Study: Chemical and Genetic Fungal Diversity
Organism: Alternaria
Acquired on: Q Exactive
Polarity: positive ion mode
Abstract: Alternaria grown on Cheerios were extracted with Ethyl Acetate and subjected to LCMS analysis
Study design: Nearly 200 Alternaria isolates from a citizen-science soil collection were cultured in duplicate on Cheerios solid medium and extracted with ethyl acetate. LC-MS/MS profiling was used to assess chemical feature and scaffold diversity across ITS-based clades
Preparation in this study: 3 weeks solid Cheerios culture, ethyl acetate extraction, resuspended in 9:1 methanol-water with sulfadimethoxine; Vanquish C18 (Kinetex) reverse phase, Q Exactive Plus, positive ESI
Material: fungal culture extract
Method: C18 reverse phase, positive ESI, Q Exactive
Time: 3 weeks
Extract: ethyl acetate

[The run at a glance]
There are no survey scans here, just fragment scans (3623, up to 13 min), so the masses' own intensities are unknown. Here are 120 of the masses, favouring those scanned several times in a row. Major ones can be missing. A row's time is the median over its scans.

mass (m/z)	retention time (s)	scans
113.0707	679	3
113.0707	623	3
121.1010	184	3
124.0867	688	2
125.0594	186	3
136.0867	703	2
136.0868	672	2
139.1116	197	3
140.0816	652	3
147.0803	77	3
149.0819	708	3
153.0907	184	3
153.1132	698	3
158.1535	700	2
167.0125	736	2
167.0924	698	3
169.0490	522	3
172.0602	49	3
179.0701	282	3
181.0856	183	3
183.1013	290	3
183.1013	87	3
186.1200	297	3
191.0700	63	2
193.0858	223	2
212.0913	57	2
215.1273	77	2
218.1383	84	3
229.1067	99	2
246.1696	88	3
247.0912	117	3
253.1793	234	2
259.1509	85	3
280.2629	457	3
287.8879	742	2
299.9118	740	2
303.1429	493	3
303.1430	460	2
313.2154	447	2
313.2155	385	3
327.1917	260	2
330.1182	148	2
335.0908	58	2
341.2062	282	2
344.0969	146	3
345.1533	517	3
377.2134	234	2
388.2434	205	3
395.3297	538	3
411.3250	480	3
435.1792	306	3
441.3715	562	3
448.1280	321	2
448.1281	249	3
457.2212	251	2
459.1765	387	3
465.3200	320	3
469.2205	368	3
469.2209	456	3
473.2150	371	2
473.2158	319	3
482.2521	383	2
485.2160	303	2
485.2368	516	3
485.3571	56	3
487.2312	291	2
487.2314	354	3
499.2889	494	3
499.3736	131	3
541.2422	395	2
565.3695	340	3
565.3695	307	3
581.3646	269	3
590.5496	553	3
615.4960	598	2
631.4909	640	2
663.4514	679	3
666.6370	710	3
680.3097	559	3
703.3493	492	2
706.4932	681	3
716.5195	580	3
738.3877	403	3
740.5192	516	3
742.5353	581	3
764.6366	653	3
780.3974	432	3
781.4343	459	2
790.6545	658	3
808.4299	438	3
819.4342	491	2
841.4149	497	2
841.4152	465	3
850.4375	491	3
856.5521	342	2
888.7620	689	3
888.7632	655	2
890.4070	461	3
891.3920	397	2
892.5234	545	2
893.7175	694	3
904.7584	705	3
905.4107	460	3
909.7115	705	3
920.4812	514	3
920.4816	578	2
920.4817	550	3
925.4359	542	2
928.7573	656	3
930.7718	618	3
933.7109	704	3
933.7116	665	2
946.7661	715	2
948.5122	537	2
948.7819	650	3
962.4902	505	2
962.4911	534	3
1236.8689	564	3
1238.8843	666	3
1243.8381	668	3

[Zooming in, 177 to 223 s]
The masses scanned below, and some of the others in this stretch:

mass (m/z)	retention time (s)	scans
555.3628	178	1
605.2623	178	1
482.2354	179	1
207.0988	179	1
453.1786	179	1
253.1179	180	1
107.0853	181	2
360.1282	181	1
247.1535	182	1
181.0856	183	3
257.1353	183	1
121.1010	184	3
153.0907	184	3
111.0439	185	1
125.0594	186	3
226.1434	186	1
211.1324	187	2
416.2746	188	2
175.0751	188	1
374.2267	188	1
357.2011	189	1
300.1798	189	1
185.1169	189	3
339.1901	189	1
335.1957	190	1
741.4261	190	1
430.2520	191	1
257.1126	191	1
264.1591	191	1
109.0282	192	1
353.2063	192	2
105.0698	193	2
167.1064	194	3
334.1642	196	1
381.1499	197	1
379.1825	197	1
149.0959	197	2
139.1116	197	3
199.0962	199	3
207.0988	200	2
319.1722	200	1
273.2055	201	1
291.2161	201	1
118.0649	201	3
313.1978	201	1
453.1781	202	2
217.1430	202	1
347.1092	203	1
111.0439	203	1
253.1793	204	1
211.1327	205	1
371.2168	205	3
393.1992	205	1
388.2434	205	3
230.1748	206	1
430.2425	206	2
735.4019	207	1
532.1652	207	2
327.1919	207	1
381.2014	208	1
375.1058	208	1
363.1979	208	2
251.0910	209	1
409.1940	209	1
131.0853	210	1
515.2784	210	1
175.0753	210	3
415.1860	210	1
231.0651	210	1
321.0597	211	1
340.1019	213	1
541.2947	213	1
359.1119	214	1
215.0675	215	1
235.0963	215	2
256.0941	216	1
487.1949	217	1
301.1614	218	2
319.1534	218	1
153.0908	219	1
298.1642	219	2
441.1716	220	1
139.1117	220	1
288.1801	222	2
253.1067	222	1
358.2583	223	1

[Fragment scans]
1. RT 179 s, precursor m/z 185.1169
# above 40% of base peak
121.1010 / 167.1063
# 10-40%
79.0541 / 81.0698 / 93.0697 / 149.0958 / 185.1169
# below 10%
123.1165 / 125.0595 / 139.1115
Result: Composition C10H17O3+; not identified further. (p = 1.00).
Annotated peaks: 185.1169 C10H17O3+ (precursor) | 167.1063 C10H15O2+ | 149.0958 C10H13O+ | 139.1115 C9H15O+ | 125.0595 C7H9O2+ | 123.1165 C9H15+ | 121.1010 C9H13+ | 93.0697 C7H9+ | 81.0698 C6H9+ | 79.0541 C6H7+

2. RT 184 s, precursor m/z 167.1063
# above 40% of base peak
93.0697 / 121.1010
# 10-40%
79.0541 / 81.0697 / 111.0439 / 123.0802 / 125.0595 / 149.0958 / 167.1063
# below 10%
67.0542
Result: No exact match. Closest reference: FA 9:2 ([M+H]+ 155.1067), shifted by +12.0000 (+C). (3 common, 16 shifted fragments) That gives C10H14O2 ([M+H]+). The link is tentative.
Annotated peaks: 167.1063 C10H15O2+ (precursor) | 149.0958 C10H13O+ | 125.0595 C7H9O2+ | 123.0802 C8H11O+ | 121.1010 C9H13+ | 111.0439 C6H7O2+ | 93.0697 C7H9+ | 81.0697 C6H9+ | 79.0541 C6H7+ | 67.0542 C5H7+

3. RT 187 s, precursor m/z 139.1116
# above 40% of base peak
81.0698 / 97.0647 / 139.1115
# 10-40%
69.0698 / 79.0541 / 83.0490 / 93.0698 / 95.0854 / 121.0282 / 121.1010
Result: Composition C9H15O+; not identified further. (p = 1.00).
Annotated peaks: 139.1115 C9H15O+ (precursor) | 121.1010 C9H13+ | 97.0647 C6H9O+ | 95.0854 C7H11+ | 93.0698 C7H9+ | 83.0490 C5H7O+ | 81.0698 C6H9+ | 79.0541 C6H7+ | 69.0698 C5H9+

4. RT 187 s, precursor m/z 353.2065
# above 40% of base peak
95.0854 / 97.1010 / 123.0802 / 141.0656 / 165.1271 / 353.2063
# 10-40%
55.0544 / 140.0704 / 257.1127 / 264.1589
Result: Composition C18H29N2O5+; not identified further. (p = 0.93).
Annotated peaks: 353.2063 C18H29N2O5+ (precursor) | 264.1589 C15H22NO3+ | 257.1127 C11H17N2O5+ | 165.1271 C11H17O+ | 141.0656 C6H9N2O2+ | 140.0704 C7H10NO2+ | 123.0802 C8H11O+ | 97.1010 C7H13+ | 95.0854 C7H11+ | 55.0544 C4H7+

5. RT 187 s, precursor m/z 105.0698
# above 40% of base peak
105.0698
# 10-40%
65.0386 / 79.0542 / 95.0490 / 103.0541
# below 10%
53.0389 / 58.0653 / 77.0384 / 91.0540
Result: Composition C8H9+; not identified further. (p = 1.00).
Annotated peaks: 105.0698 C8H9+ (precursor) | 91.0540 C7H7+ | 79.0542 C6H7+ | 77.0384 C6H5+ | 65.0386 C5H5+ | 53.0389 C4H5+

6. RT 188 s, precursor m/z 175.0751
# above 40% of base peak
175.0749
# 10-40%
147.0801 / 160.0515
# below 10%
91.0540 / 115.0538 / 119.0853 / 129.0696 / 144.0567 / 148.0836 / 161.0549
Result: Composition C11H11O2+; not identified further. (p = 1.00).
Candidates for C11H10O2 [M+H]+, with the chance of each: 4-Methoxy-1-naphthol, COc1ccc(O)c2ccccc12, p=37% | 8-Methoxynaphthalene-1-ol, COc1cccc2cccc(O)c12, p=6% | 5-methoxynaphthalen-1-ol, COc1cccc2c(O)cccc12, p=6% | none of these, p=51%
Annotated peaks: 175.0749 C11H11O2+ (precursor) | 160.0515 C10H8O2+• | 147.0801 C10H11O+ | 91.0540 C7H7+

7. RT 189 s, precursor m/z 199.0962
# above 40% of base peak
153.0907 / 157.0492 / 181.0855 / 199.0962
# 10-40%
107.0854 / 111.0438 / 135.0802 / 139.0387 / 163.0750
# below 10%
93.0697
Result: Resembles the [M+H]+ spectrum of Frequentin (CCCC=CC=CC1CC(O)C(O)C(=O)C1C=O, m/z 253.1434); the precursor differs by -C4H6. 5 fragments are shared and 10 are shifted. That gives C10H14O4 ([M+H]+). The link is tentative.
Annotated peaks: 199.0962 C10H15O4+ (precursor) | 181.0855 C10H13O3+ | 163.0750 C10H11O2+ | 157.0492 C7H9O4+ | 153.0907 C9H13O2+ | 139.0387 C7H7O3+ | 135.0802 C9H11O+ | 111.0438 C6H7O2+ | 107.0854 C8H11+ | 93.0697 C7H9+

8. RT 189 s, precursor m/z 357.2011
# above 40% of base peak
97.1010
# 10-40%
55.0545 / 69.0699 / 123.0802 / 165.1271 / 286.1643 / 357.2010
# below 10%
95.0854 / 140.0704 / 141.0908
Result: Ion formula probably C17H29N2O6+. (p = 0.64).
Annotated peaks: 357.2010 C17H29N2O6+ (precursor) | 286.1643 C14H24NO5+ | 165.1271 C11H17O+ | 141.0908 C8H13O2+ | 140.0704 C7H10NO2+ | 123.0802 C8H11O+ | 97.1010 C7H13+ | 95.0854 C7H11+ | 69.0699 C5H9+ | 55.0545 C4H7+

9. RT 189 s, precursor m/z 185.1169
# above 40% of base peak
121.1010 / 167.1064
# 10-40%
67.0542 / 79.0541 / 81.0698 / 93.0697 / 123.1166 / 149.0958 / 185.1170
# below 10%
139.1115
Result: Composition C10H17O3+; not identified further. (p = 1.00).
Annotated peaks: 185.1170 C10H17O3+ (precursor) | 167.1064 C10H15O2+ | 149.0958 C10H13O+ | 139.1115 C9H15O+ | 123.1166 C9H15+ | 121.1010 C9H13+ | 93.0697 C7H9+ | 81.0698 C6H9+ | 79.0541 C6H7+ | 67.0542 C5H7+

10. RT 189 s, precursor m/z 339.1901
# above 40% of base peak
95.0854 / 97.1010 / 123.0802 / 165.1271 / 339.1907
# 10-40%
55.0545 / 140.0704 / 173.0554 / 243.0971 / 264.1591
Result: Ion formula probably C17H27N2O5+. This ion alone may not settle the call. (p = 0.58).
Annotated peaks: 339.1907 C17H27N2O5+ (precursor) | 264.1591 C15H22NO3+ | 243.0971 C10H15N2O5+ | 173.0554 C6H9N2O4+ | 165.1271 C11H17O+ | 140.0704 C7H10NO2+ | 123.0802 C8H11O+ | 97.1010 C7H13+ | 95.0854 C7H11+ | 55.0545 C4H7+

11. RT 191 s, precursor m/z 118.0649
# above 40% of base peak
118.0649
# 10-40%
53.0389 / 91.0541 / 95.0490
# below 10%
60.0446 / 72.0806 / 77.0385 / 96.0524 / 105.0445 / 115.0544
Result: Composition C8H8N+; not identified further. This scan alone may not settle the call.

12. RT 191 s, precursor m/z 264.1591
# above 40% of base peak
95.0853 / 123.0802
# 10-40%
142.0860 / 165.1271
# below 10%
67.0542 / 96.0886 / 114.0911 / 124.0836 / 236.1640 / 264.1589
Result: Composition C15H22NO3+; not identified further. (p = 0.99).
Annotated peaks: 264.1589 C15H22NO3+ (precursor) | 236.1640 C14H22NO2+ | 165.1271 C11H17O+ | 142.0860 C7H12NO2+ | 123.0802 C8H11O+ | 114.0911 C6H12NO+ | 95.0853 C7H11+ | 67.0542 C5H7+

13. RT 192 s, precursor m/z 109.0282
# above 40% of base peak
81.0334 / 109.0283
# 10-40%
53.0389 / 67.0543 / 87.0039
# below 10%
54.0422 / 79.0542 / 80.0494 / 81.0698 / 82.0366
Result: [M+H-H2O]+ of C6H6O3; a weak lead is 5-Hydroxymethyl-2-furancarboxaldehyde, O=Cc1ccc(CO)o1 or something close to it. (p = 0.55).
Candidates, with the chance of each: 5-Hydroxymethyl-2-furancarboxaldehyde, O=Cc1ccc(CO)o1 as [M+H-H2O]+, p=27% | 1,4-benzoquinone, O=C1C=CC(=O)C=C1 as [M+H]+, p=4% | none of these, p=69%
Annotated peaks: 109.0283 C6H5O2+ (precursor) | 81.0334 C5H5O+ | 53.0389 C4H5+

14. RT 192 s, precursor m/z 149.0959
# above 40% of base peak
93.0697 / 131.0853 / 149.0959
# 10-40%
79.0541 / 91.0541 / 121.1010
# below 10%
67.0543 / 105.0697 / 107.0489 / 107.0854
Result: Composition C10H13O+; not identified further. (p = 1.00).
Annotated peaks: 149.0959 C10H13O+ (precursor) | 131.0853 C10H11+ | 121.1010 C9H13+ | 107.0854 C8H11+ | 107.0489 C7H7O+ | 105.0697 C8H9+ | 93.0697 C7H9+ | 91.0541 C7H7+ | 79.0541 C6H7+ | 67.0543 C5H7+

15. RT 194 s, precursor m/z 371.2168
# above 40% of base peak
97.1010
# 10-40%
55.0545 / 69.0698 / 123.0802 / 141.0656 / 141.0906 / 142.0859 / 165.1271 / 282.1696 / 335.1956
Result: Ion formula probably C18H31N2O6+. This ion alone may not settle the call. (p = 0.89).
Annotated peaks: 335.1956 C18H27N2O4+ | 282.1696 C15H24NO4+ | 165.1271 C11H17O+ | 142.0859 C7H12NO2+ | 141.0906 C8H13O2+ | 141.0656 C6H9N2O2+ | 123.0802 C8H11O+ | 97.1010 C7H13+ | 69.0698 C5H9+ | 55.0545 C4H7+

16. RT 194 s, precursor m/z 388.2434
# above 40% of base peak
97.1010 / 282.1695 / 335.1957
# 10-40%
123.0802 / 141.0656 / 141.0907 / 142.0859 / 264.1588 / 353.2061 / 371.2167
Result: Ion C18H34N3O6+, likely [M+NH4]+ of C18H30N2O6; structure open. (p = 0.80).
Annotated peaks: 371.2167 C18H31N2O6+ | 353.2061 C18H29N2O5+ | 335.1957 C18H27N2O4+ | 282.1695 C15H24NO4+ | 264.1588 C15H22NO3+ | 142.0859 C7H12NO2+ | 141.0907 C8H13O2+ | 141.0656 C6H9N2O2+ | 123.0802 C8H11O+ | 97.1010 C7H13+

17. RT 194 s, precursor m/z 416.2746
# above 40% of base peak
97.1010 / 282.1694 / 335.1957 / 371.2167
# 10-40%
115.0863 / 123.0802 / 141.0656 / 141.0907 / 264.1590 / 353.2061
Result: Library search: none. Formula candidates: C20H38N3O6+, score 0.54. Top candidate: [M+H]+ of C20H37N3O6. If C20H38N3O6+: peaks explained: 371.2167 C18H31N2O6+, 353.2061 C18H29N2O5+, 335.1957 C18H27N2O4+, 282.1694 C15H24NO4+, 141.0907 C8H13O2+, 141.0656 C6H9N2O2+, 123.0802 C8H11O+, 115.0863 C5H11N2O+, 97.1010 C7H13+. Precursor loses C2H7N to 371.2167.

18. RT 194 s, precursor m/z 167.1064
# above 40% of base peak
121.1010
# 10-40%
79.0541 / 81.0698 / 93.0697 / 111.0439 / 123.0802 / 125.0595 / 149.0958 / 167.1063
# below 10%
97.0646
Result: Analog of FA 9:2; mass difference +12.0000, +C. (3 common, 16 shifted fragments) That gives C10H14O2 ([M+H]+). Treat the relationship as a lead only.
Annotated peaks: 167.1063 C10H15O2+ (precursor) | 149.0958 C10H13O+ | 125.0595 C7H9O2+ | 123.0802 C8H11O+ | 121.1010 C9H13+ | 111.0439 C6H7O2+ | 97.0646 C6H9O+ | 93.0697 C7H9+ | 81.0698 C6H9+ | 79.0541 C6H7+

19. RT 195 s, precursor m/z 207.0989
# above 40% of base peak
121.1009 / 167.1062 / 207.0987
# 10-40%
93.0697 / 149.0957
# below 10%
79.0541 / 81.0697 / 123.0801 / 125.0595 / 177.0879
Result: Ion formula probably C10H16NaO3+. (p = 0.81).
Annotated peaks: 207.0987 C10H16NaO3+ (precursor) | 177.0879 C9H14NaO2+ | 167.1062 C10H15O2+ | 149.0957 C10H13O+ | 125.0595 C7H9O2+ | 123.0801 C8H11O+ | 121.1009 C9H13+ | 93.0697 C7H9+ | 81.0697 C6H9+ | 79.0541 C6H7+

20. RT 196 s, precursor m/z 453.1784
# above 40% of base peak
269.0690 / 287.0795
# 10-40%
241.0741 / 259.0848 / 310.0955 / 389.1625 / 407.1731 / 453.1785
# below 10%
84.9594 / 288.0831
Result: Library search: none. Formula: undetermined. Precursor loses CH2O2 to 407.1731, CH2O2 + H2O to 389.1625.

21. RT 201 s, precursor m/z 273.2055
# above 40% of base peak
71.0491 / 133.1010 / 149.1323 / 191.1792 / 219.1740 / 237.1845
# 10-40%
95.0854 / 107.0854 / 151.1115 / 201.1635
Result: Ion C15H29O4+, likely [M+H]+ of C15H28O4; structure open. (p = 0.96).
Annotated peaks: 237.1845 C15H25O2+ | 219.1740 C15H23O+ | 201.1635 C15H21+ | 191.1792 C14H23+ | 149.1323 C11H17+ | 133.1010 C10H13+ | 107.0854 C8H11+ | 95.0854 C7H11+ | 71.0491 C4H7O+

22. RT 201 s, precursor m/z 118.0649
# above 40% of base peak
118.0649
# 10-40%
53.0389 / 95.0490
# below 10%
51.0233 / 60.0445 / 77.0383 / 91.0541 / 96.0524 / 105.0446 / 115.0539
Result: Ion formula probably C8H8N+.

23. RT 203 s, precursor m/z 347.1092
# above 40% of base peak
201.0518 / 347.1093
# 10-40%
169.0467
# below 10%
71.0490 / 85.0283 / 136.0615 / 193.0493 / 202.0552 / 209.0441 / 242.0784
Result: Ion C16H20NaO7+, likely [M+Na]+ of C16H20O7; structure open. (p = 0.97).
Annotated peaks: 347.1093 C16H20NaO7+ (precursor) | 201.0518 C10H10NaO3+ | 169.0467 C6H10NaO4+

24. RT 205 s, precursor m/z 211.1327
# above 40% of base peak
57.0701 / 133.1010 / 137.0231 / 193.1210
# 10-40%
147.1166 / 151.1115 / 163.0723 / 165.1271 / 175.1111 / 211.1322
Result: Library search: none. Formula: undetermined. Precursor loses 2 H2O to 175.1111, CH2O2 to 165.1271, C2H4O2 to 151.1115, CH2O2 + H2O to 147.1166. By mass alone: 165.1271 C11H17O+, 151.1115 C10H15O+, 147.1166 C11H15+, 133.1010 C10H13+, 57.0701 C4H9+.

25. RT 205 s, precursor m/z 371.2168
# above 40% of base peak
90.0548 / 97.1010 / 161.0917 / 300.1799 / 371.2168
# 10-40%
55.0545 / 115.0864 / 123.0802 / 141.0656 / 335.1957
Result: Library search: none. Formula candidates: C18H31N2O6+, score 0.78. Top candidate: [M+H]+ of C18H30N2O6. If C18H31N2O6+: assigned ions: 335.1957 C18H27N2O4+, 300.1799 C15H26NO5+, 161.0917 C6H13N2O3+, 141.0656 C6H9N2O2+, 123.0802 C8H11O+, 115.0864 C5H11N2O+, 97.1010 C7H13+, 90.0548 C3H8NO2+, 55.0545 C4H7+. Precursor loses 2 H2O to 335.1957.

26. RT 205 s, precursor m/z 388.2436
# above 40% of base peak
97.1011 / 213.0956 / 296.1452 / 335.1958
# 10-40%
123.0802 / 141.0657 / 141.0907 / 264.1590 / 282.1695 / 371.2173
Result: Ion C18H34N3O6+, likely [M+NH4]+ of C18H30N2O6; structure open. (p = 0.77).
Annotated peaks: 371.2173 C18H31N2O6+ | 335.1958 C18H27N2O4+ | 282.1695 C15H24NO4+ | 264.1590 C15H22NO3+ | 141.0907 C8H13O2+ | 141.0657 C6H9N2O2+ | 123.0802 C8H11O+ | 97.1011 C7H13+

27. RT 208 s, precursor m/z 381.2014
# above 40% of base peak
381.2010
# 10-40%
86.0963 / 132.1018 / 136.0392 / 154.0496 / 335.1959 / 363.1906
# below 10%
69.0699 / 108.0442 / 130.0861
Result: Ion C19H29N2O6+; neutral C19H28N2O6, RDBE 7; structure open.
Annotated peaks: 381.2010 C19H29N2O6+ (precursor) | 363.1906 C19H27N2O5+ | 335.1959 C18H27N2O4+ | 154.0496 C7H8NO3+ | 136.0392 C7H6NO2+ | 132.1018 C6H14NO2+ | 130.0861 C6H12NO2+ | 108.0442 C6H6NO+ | 86.0963 C5H12N+ | 69.0699 C5H9+

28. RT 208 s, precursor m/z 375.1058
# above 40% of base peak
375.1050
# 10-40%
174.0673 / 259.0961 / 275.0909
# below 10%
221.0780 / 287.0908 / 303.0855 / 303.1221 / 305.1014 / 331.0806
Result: Level 4: C19H19O8+.
Annotated peaks: 375.1050 C19H19O8+ (precursor) | 331.0806 C17H15O7+ | 305.1014 C16H17O6+ | 303.1221 C17H19O5+ | 303.0855 C16H15O6+ | 287.0908 C16H15O5+ | 275.0909 C15H15O5+ | 259.0961 C15H15O4+ | 174.0673 C11H10O2+•

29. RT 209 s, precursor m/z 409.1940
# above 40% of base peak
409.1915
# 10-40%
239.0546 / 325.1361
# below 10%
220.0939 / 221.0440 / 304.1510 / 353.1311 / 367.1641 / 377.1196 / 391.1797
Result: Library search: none. Formula candidates: C18H30N2NaO7+, score 0.63. Top candidate: [M+Na]+ of C18H30N2O7. If C18H30N2NaO7+: assigned product ions: 353.1311 C14H22N2NaO7+, 325.1361 C13H22N2NaO6+, 304.1510 C15H23NNaO4+, 239.0546 C11H11O6+, 221.0440 C11H9O5+, 220.0939 C10H15NNaO3+. Precursor loses C4H8 to 353.1311.

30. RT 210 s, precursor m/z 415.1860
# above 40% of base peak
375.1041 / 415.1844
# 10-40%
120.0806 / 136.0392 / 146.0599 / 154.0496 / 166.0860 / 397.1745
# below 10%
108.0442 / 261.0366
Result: Ion formula probably C22H27N2O6+. (p = 0.59).
Annotated peaks: 415.1844 C22H27N2O6+ (precursor) | 397.1745 C22H25N2O5+ | 166.0860 C9H12NO2+ | 154.0496 C7H8NO3+ | 146.0599 C9H8NO+ | 136.0392 C7H6NO2+ | 120.0806 C8H10N+ | 108.0442 C6H6NO+

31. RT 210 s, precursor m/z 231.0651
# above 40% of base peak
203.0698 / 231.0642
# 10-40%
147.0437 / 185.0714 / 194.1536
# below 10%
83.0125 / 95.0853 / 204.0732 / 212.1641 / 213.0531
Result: Ion formula probably C13H11O4+. This scan alone may not settle the call. (p = 0.77).
Annotated peaks: 231.0642 C13H11O4+ (precursor) | 203.0698 C12H11O3+ | 147.0437 C9H7O2+ | 83.0125 C4H3O2+

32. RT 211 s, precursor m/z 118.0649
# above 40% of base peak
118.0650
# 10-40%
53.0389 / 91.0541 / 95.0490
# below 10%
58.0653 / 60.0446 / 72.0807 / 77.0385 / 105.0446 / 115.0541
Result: Ion formula probably C8H8N+.

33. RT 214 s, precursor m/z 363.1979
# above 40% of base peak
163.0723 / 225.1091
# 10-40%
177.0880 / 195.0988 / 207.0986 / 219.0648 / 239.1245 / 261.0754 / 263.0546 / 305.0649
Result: Ion C13H27N6O6+, likely [M+H]+ of C13H26N6O6; structure open.

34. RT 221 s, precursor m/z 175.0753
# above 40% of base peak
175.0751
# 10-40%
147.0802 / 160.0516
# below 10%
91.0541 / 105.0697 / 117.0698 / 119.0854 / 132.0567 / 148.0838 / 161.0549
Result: Composition C11H11O2+; not identified further. (p = 1.00).
Candidates for C11H10O2 [M+H]+, with the chance of each: 4-Methoxy-1-naphthol, COc1ccc(O)c2ccccc12, p=37% | 8-Methoxynaphthalene-1-ol, COc1cccc2cccc(O)c12, p=6% | 5-methoxynaphthalen-1-ol, COc1cccc2c(O)cccc12, p=6% | none of these, p=51%
Annotated peaks: 175.0751 C11H11O2+ (precursor) | 160.0516 C10H8O2+• | 147.0802 C10H11O+ | 119.0854 C9H11+ | 117.0698 C9H9+ | 105.0697 C8H9+ | 91.0541 C7H7+

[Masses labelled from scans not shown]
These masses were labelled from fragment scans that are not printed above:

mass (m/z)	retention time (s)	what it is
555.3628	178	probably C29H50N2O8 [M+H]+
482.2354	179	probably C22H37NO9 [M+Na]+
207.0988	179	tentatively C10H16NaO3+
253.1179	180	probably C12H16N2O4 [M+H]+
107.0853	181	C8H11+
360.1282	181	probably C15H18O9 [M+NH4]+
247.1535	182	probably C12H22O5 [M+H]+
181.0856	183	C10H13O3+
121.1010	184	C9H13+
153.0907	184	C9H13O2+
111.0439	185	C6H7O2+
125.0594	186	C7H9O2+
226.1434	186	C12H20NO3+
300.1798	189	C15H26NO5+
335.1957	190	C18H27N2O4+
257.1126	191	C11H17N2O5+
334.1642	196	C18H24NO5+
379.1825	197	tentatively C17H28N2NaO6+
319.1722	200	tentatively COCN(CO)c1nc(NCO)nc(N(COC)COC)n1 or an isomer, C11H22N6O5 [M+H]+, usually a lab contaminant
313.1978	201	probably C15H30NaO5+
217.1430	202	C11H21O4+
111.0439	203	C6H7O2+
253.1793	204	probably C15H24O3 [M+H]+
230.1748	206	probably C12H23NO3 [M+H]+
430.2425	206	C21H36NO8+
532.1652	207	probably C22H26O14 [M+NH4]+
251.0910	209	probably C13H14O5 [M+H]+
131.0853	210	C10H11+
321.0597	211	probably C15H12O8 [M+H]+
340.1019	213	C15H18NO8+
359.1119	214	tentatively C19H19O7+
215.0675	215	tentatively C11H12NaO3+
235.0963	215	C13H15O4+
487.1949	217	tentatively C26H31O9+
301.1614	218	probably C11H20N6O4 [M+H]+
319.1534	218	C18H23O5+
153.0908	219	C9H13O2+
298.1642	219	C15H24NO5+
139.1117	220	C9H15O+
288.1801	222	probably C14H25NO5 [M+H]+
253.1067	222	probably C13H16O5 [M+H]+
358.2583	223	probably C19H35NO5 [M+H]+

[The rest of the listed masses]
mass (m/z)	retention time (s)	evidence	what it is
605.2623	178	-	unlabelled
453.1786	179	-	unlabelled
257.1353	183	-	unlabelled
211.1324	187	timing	probably [M+H-2H2O]+ of the molecule that gives 247.1535 (C12H22O5)
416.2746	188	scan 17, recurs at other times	unlabelled (perhaps background, or a peak's tail)
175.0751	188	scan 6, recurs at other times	C11H11O2+ (perhaps background, or a peak's tail)
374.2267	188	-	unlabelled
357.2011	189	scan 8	tentatively C17H29N2O6+
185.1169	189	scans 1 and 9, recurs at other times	C10H17O3+ (perhaps background, or a peak's tail)
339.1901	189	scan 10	tentatively C17H27N2O5+
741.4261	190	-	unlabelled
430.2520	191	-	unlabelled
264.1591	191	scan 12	C15H22NO3+
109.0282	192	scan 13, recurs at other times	tentatively 5-Hydroxymethyl-2-furancarboxaldehyde or an isomer, C6H6O3 [M+H-H2O]+ (perhaps background, or a peak's tail)
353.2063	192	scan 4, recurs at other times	C18H29N2O5+ (perhaps background, or a peak's tail)
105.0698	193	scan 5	C8H9+
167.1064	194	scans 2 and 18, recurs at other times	probably C10H14O2 [M+H]+ (perhaps background, or a peak's tail)
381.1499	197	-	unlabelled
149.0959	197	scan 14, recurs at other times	C10H13O+ (perhaps background, or a peak's tail)
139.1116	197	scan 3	C9H15O+
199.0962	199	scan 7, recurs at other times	probably C10H14O4 [M+H]+ (perhaps background, or a peak's tail)
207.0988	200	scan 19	tentatively C10H16NaO3+
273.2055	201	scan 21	probably C15H28O4 [M+H]+
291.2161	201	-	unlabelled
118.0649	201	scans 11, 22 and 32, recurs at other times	probably C8H8N+ (perhaps background, or a peak's tail)
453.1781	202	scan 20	unlabelled
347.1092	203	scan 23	probably C16H20O7 [M+Na]+
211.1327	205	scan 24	unlabelled
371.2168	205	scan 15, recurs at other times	tentatively C18H31N2O6+ (perhaps background, or a peak's tail)
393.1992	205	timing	probably [M+Na]+ of the molecule that gives 388.2434 (C18H30N2O6)
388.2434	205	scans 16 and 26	probably C18H30N2O6 [M+NH4]+
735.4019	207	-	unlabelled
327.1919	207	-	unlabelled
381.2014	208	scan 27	C19H29N2O6+
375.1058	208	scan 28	C19H19O8+
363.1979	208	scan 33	probably C13H26N6O6 [M+H]+
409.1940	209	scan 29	unlabelled
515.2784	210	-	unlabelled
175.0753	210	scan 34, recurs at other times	C11H11O2+ (perhaps background, or a peak's tail)
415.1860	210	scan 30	tentatively C22H27N2O6+
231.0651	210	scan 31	tentatively C13H11O4+
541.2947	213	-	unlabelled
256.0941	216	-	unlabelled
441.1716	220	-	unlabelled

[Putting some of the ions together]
- At 182 s, 2 masses probably come from one molecule, C12H22O5: 247.1535 [M+H]+ and 211.1324 [M+H-2H2O]+.
- At 205 s, 2 masses probably come from one molecule, C18H30N2O6: 388.2434 [M+NH4]+ and 393.1992 [M+Na]+.